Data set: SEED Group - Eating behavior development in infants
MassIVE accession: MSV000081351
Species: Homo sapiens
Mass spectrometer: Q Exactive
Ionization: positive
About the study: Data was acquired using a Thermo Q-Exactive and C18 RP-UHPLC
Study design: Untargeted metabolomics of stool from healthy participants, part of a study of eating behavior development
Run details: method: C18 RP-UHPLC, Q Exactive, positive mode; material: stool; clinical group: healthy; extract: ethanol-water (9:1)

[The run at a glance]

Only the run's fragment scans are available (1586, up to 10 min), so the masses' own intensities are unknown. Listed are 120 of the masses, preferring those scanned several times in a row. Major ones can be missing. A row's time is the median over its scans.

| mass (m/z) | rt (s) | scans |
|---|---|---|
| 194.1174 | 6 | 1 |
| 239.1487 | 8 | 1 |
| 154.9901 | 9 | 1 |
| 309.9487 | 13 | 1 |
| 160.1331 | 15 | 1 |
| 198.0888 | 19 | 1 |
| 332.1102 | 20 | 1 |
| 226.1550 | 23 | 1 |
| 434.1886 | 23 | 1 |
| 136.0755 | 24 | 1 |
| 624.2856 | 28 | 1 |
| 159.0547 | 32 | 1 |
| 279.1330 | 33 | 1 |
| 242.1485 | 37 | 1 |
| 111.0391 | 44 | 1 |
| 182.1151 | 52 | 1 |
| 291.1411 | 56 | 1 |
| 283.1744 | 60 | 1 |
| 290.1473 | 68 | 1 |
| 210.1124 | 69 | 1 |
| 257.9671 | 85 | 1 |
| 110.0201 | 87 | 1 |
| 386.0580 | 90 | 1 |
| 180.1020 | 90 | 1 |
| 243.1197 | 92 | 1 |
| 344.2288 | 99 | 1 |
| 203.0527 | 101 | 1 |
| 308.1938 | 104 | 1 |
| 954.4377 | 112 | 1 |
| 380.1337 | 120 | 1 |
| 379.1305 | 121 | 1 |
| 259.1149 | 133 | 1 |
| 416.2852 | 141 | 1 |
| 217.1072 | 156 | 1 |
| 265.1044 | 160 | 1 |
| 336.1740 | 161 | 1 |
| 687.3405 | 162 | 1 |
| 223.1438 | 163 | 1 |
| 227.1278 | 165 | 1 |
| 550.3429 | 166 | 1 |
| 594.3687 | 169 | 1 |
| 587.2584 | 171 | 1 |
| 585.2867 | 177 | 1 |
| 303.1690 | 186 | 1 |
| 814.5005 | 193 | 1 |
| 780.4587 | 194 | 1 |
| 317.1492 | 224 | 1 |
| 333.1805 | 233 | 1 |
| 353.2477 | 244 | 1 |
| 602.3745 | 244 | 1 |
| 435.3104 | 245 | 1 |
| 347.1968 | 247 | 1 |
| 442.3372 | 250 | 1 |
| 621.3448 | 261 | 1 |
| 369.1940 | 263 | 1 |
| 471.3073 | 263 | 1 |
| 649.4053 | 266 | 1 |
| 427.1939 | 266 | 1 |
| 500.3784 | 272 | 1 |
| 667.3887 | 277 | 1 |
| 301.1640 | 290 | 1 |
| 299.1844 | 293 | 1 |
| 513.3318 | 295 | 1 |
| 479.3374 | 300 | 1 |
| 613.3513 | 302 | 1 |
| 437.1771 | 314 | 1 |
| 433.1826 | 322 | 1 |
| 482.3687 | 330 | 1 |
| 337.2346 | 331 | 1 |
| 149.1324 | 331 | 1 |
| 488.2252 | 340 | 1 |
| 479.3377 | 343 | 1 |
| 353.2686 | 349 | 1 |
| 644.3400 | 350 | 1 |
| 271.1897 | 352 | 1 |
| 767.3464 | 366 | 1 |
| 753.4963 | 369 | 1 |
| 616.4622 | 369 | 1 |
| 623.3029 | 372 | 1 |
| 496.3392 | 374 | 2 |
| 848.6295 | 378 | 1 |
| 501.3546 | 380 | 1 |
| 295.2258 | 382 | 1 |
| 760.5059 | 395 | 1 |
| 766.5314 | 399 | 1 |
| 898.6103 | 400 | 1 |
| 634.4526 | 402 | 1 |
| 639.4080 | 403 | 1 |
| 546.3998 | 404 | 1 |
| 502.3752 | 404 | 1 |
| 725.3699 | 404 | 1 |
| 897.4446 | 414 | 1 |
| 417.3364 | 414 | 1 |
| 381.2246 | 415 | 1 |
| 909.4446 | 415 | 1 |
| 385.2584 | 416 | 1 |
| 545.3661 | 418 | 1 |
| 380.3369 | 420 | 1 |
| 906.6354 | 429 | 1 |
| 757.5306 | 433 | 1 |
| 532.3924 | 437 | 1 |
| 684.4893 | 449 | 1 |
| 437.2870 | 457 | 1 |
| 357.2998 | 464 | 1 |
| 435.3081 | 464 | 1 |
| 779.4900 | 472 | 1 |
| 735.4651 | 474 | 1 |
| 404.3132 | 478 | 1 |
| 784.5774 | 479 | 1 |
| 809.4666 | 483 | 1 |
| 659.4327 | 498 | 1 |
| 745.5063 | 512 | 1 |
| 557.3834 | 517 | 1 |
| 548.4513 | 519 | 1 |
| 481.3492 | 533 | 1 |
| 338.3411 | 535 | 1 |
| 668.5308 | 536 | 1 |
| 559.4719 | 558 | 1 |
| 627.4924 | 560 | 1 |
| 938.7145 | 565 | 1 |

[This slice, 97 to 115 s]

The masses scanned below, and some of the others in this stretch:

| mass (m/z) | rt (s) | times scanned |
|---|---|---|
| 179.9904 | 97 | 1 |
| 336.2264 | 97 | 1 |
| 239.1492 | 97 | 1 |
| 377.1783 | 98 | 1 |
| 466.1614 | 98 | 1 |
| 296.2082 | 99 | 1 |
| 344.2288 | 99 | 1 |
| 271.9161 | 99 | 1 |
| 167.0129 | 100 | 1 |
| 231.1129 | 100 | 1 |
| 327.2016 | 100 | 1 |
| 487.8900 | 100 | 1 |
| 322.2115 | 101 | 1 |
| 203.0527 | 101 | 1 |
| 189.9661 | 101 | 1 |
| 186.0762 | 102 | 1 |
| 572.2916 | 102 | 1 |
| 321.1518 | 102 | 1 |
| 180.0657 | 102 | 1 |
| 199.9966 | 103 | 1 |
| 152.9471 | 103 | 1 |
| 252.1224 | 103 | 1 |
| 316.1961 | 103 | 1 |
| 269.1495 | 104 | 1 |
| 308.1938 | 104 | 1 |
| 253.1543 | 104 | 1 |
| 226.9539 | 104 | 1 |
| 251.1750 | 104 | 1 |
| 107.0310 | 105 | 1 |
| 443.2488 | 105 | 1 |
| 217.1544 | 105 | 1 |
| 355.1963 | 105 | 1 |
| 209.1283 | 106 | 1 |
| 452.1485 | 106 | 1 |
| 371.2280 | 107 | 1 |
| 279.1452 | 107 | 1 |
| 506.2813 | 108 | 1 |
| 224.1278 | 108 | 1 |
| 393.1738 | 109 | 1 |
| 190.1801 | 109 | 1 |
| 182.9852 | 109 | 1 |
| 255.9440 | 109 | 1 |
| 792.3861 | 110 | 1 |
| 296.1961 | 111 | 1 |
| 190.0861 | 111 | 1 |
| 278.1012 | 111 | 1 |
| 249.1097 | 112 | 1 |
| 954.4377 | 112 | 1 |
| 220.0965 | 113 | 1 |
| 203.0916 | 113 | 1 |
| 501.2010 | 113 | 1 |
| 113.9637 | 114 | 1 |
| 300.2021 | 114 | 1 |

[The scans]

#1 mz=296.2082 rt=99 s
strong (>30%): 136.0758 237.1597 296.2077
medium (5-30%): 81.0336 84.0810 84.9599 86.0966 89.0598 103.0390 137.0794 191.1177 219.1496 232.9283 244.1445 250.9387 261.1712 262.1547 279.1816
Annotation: Precursor loses NH3 to 279.1816, H2O + NH3 to 261.1712. Small ions: 89.0598 C4H9O2+, 86.0966 C5H12N+, 84.0810 C5H10N+, 81.0336 C5H5O+. No formula scored well. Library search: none.

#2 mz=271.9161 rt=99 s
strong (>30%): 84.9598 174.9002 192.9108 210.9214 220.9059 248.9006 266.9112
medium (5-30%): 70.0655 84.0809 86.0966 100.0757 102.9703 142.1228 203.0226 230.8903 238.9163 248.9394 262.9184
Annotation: Likely inorganic or metal-containing ion. Confidence 0.80.

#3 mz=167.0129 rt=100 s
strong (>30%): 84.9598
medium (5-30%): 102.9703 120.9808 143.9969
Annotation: Likely inorganic or metal-containing ion. Confidence 0.80.

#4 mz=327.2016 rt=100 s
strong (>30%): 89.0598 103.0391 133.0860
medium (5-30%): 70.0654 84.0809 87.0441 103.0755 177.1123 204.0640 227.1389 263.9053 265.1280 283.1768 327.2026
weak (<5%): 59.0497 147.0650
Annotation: [M+H]+ of C14H30O8; best candidate, uncertain: heptaethylene glycol, OCCOCCOCCOCCOCCOCCOCCO. This scan alone may not settle the call. Confidence 0.53.
Annotated peaks:
327.2026 C14H31O8+ precursor
265.1280 C11H21O7+
177.1123 C8H17O4+ loss of C6H14O4
147.0650 C6H11O4+
103.0755 C5H11O2+
103.0391 C4H7O3+
89.0598 C4H9O2+
87.0441 C4H7O2+
59.0497 C3H7O+
Structure candidates for C14H30O8 [M+H]+, most likely first:
heptaethylene glycol, OCCOCCOCCOCCOCCOCCOCCO 0.53
not listed 0.47

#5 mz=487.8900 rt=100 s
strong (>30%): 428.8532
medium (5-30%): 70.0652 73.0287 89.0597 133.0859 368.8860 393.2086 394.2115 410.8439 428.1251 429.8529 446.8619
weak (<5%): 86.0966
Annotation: Likely inorganic or metal-containing ion. This scan alone may not settle the call. Confidence 0.78.

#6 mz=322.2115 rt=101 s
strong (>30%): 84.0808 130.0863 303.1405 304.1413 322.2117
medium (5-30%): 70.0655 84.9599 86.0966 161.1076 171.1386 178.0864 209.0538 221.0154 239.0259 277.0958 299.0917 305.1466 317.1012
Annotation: Small ions: 171.1386 C10H19O2+, 161.1076 C10H13N2+, 130.0863 C6H12NO2+, 86.0966 C5H12N+, 84.0808 C5H10N+, 70.0655 C4H8N+. No formula scored well. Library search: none.

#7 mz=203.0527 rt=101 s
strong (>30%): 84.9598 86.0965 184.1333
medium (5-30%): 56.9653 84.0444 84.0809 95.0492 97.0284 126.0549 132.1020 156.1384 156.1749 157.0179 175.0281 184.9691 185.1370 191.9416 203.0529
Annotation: Small ions: 126.0549 C6H8NO2+, 84.0444 C4H6NO+. No formula scored well. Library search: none.

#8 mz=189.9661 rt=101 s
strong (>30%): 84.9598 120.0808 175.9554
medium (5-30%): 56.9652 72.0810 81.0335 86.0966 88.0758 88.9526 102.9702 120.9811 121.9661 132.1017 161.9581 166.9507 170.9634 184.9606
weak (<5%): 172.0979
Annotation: Likely inorganic or metal-containing ion. Confidence 0.80.

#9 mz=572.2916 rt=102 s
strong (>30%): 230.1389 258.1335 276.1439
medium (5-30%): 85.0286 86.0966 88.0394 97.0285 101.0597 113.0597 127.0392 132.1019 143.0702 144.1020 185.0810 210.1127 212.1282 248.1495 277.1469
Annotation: Tentative composition C24H46NO14+. Confidence 0.75.
Annotated peaks:
276.1439 C12H22NO6+
258.1335 C12H20NO5+
248.1495 C11H22NO5+
230.1389 C11H20NO4+
212.1282 C11H18NO3+
210.1127 C11H16NO3+
185.0810 C9H13O4+
144.1020 C7H14NO2+
143.0702 C7H11O3+
132.1019 C6H14NO2+
127.0392 C6H7O3+
113.0597 C6H9O2+
101.0597 C5H9O2+
97.0285 C5H5O2+
88.0394 C3H6NO2+
86.0966 C5H12N+
85.0286 C4H5O2+

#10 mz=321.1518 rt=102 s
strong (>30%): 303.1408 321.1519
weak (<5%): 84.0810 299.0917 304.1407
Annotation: Tentative composition C12H26NaO8+. Another ion of the same compound would help confirm this. Confidence 0.60.
Annotated peaks:
321.1519 C12H26NaO8+ precursor
303.1408 C12H24NaO7+ loss of H2O

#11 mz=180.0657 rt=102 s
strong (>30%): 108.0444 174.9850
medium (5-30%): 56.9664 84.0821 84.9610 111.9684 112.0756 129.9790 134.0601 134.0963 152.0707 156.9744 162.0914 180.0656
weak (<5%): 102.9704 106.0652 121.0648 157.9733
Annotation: Tentative composition C9H10NO3+. Much of the strong signal is not assigned to this ion.

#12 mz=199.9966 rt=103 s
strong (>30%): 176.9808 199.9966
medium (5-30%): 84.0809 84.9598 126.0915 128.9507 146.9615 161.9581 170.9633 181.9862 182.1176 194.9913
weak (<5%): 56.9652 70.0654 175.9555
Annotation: Likely inorganic or metal-containing ion. Confidence 0.80.

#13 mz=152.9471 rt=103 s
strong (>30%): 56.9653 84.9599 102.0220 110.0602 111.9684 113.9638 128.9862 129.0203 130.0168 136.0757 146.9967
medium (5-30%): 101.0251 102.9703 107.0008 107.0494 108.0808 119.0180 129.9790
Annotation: No formula scored well. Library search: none.

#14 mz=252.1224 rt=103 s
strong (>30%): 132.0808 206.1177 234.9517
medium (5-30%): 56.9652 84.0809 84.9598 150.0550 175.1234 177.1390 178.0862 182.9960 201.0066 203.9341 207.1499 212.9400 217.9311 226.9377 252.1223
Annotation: The ion is C13H18NO4+. This scan alone may not settle the call.

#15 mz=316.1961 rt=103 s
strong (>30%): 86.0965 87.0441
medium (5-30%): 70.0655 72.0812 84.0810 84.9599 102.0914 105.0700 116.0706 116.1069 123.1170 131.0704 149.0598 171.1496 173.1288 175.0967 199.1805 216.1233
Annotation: Small ions: 131.0704 C6H11O3+, 123.1170 C9H15+, 116.1069 C6H14NO+, 116.0706 C5H10NO2+, 105.0700 C8H9+, 102.0914 C5H12NO+, 87.0441 C4H7O2+, 86.0965 C5H12N+, 84.0810 C5H10N+, 72.0812 C4H10N+, 70.0655 C4H8N+. No formula scored well. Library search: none.

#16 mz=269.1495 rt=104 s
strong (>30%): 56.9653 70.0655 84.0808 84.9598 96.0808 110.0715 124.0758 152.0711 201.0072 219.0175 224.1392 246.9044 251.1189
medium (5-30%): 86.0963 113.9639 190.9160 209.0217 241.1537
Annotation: Tentative composition C13H21N2O4+.

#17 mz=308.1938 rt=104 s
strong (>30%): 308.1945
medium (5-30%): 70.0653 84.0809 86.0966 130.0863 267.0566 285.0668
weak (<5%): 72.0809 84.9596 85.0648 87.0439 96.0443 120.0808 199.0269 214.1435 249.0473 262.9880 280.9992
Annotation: Tentative composition C14H27N3NaO3+. Another ion of the same compound would help confirm this. Confidence 0.73.
Annotated peaks:
308.1945 C14H27N3NaO3+ precursor
214.1435 C11H20NO3+ loss of C3H7N2Na
130.0863 C6H12NO2+ loss of C8H15N2NaO
120.0808 C8H10N+
96.0443 C5H6NO+
87.0439 C4H7O2+
86.0966 C5H12N+
85.0648 C5H9O+
84.0809 C5H10N+
72.0809 C4H10N+
70.0653 C4H8N+

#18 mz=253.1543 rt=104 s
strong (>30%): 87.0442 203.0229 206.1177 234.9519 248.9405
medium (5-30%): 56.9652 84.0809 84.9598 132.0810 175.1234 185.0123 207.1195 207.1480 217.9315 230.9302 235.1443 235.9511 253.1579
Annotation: Tentative composition C13H21N2O3+. Another ion of the same compound would help confirm this. Much of the strong signal is not assigned to this ion.

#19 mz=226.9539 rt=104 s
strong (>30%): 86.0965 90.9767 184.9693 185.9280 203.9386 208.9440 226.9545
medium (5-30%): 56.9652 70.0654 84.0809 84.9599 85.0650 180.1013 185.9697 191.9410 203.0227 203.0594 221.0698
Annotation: Likely salt cluster ion. Confidence 0.80.

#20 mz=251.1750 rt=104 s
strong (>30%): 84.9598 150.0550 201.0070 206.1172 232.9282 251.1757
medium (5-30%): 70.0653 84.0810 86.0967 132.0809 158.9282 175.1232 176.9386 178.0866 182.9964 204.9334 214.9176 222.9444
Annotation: Tentative composition C14H23N2O2+. This scan alone may not settle the call.

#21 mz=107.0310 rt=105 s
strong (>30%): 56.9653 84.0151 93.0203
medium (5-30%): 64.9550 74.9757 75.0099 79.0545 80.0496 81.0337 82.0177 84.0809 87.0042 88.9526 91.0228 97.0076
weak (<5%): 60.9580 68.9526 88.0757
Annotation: No formula scored well. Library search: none.

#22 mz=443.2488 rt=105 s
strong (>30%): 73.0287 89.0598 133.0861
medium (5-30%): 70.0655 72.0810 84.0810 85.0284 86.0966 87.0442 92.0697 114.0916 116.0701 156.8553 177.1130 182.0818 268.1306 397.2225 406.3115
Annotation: Ion C20H35N4O7+, likely [M+H]+ of C20H34N4O7; structure open. This scan alone may not settle the call. Confidence 0.90.
Annotated peaks:
182.0818 C9H12NO3+
116.0701 C5H10NO2+
114.0916 C6H12NO+
92.0697 C3H10NO2+
89.0598 C4H9O2+
87.0442 C4H7O2+
86.0966 C5H12N+
85.0284 C4H5O2+
84.0810 C5H10N+
73.0287 C3H5O2+
72.0810 C4H10N+
70.0655 C4H8N+

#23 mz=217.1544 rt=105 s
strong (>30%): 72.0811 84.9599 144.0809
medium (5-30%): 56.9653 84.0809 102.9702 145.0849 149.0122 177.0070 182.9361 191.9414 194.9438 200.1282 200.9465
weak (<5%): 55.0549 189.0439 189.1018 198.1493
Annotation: The ion is C10H21N2O3+. This scan alone may not settle the call.

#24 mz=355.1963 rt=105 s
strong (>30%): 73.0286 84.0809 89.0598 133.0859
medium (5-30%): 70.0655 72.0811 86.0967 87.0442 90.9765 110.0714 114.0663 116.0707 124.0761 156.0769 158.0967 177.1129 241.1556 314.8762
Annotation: Small ions: 158.0967 C11H12N+, 124.0761 C7H10NO+, 116.0707 C5H10NO2+, 114.0663 C4H8N3O+, 110.0714 C5H8N3+, 89.0598 C4H9O2+, 87.0442 C4H7O2+, 86.0967 C5H12N+, 84.0809 C5H10N+, 73.0286 C3H5O2+, 72.0811 C4H10N+, 70.0655 C4H8N+. No formula scored well. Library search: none.

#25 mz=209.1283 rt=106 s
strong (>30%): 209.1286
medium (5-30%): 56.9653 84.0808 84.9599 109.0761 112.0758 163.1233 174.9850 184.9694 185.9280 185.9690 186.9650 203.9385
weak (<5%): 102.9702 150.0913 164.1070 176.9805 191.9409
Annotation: Tentative composition C11H17N2O2+. Another ion of the same compound would help confirm this.

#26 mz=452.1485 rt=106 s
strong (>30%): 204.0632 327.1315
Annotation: Formula candidates: C20H26N3O7S+, score 0.66. If right, neutral C20H25N3O7S, [M+H]+. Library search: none.

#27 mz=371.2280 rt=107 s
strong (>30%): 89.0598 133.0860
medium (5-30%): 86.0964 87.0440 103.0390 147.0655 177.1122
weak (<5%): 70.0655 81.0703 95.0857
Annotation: Likely Octaethylene glycol, OCCOCCOCCOCCOCCOCCOCCOCCO (C16H34O9, [M+H]+). Confidence 0.88. Likely class: Organooxygen compounds.
Annotated peaks:
177.1122 C8H17O4+ (*CCOCCOCCOCCO)
147.0655 C6H11O4+
103.0390 C4H7O3+
95.0857 C7H11+
89.0598 C4H9O2+ (*CCOCCO)
87.0440 C4H7O2+
81.0703 C6H9+
Structure candidates for C16H34O9 [M+H]+, most likely first:
Octaethylene glycol, OCCOCCOCCOCCOCCOCCOCCOCCO 0.88
not listed 0.12

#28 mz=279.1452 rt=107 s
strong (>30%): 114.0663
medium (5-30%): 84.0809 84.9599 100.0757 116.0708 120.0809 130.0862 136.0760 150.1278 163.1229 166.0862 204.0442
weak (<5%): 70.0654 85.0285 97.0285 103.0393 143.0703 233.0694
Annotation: Small ions: 163.1229 C10H15N2+, 150.1278 C10H16N+, 136.0760 C8H10NO+, 130.0862 C6H12NO2+, 120.0809 C8H10N+, 116.0708 C5H10NO2+, 114.0663 C4H8N3O+, 100.0757 C5H10NO+, 84.0809 C5H10N+. Formula candidates: C13H19N4O3+, score 0.37. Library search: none.

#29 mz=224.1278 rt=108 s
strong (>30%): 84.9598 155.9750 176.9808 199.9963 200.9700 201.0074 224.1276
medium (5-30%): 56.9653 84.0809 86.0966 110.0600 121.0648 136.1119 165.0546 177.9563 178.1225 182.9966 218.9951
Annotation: The ion is C12H18NO3+. This scan alone may not settle the call.

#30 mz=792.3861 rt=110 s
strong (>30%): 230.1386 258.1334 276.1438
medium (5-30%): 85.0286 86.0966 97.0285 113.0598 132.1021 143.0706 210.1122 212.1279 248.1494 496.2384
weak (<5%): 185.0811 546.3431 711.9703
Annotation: Small ions: 143.0706 C7H11O3+, 132.1021 C6H14NO2+, 113.0598 C6H9O2+, 97.0285 C5H5O2+, 86.0966 C5H12N+, 85.0286 C4H5O2+. No formula scored well. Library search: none.

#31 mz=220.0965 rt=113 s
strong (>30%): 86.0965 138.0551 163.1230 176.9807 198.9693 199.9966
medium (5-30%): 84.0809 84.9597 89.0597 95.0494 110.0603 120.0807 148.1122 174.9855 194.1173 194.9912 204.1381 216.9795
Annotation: Tentative composition C12H14NO3+. Much of the strong signal is not assigned to this ion.

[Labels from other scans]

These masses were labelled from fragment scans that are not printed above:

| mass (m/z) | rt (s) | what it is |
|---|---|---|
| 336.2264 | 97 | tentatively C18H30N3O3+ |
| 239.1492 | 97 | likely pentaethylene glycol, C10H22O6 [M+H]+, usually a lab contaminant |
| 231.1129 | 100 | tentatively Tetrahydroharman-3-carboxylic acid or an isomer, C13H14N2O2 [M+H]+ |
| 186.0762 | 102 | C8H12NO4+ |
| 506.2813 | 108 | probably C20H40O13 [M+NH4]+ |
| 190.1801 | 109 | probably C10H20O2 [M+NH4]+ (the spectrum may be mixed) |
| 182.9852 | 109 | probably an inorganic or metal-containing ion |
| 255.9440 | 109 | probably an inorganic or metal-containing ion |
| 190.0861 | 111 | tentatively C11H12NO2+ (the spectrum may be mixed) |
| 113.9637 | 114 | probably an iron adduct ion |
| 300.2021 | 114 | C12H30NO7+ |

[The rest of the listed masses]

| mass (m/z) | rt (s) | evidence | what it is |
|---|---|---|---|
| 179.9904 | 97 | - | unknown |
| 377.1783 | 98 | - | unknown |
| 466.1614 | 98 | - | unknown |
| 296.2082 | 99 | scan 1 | unknown |
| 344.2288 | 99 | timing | probably [M+NH4]+ of the molecule that gives 327.2016 (tentatively heptaethylene glycol), usually a lab contaminant |
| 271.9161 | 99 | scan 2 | probably an inorganic or metal-containing ion |
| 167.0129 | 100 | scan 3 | probably an inorganic or metal-containing ion |
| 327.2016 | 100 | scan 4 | tentatively heptaethylene glycol, C14H30O8 [M+H]+, usually a lab contaminant |
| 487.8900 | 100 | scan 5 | probably an inorganic or metal-containing ion |
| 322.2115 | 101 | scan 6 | unknown |
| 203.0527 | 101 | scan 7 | unknown |
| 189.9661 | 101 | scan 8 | probably an inorganic or metal-containing ion |
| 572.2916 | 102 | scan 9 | tentatively C24H46NO14+ |
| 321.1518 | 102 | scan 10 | tentatively C12H26NaO8+ |
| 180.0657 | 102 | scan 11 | tentatively C9H10NO3+ (the spectrum may be mixed) |
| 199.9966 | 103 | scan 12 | probably an inorganic or metal-containing ion |
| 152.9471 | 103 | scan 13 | unknown |
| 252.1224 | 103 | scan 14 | probably C13H18NO4+ |
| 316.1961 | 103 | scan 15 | unknown |
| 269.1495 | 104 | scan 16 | tentatively C13H21N2O4+ |
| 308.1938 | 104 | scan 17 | tentatively C14H27N3NaO3+ |
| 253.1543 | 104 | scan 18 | tentatively C13H21N2O3+ (the spectrum may be mixed) |
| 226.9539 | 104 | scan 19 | probably a salt cluster ion |
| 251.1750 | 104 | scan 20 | tentatively C14H23N2O2+ |
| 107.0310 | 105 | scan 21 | unknown |
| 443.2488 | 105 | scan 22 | probably C20H34N4O7 [M+H]+ |
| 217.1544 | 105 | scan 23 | probably C10H21N2O3+ |
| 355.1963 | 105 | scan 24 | unknown |
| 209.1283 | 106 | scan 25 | tentatively C11H17N2O2+ |
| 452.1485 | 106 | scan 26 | unknown |
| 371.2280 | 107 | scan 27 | likely Octaethylene glycol, C16H34O9 [M+H]+, usually a lab contaminant |
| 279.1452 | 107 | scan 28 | unknown |
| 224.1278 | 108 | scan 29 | probably C12H18NO3+ |
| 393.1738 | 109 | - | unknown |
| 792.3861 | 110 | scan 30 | unknown |
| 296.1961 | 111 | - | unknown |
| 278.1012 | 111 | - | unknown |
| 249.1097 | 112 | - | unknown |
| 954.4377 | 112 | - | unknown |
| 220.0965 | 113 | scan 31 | tentatively C12H14NO3+ (the spectrum may be mixed) |
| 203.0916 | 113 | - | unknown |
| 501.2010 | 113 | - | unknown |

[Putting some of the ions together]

- At 100 s, 2 masses probably come from one molecule, tentatively heptaethylene glycol (C14H30O8), usually a lab contaminant: 327.2016 [M+H]+ and 344.2288 [M+NH4]+.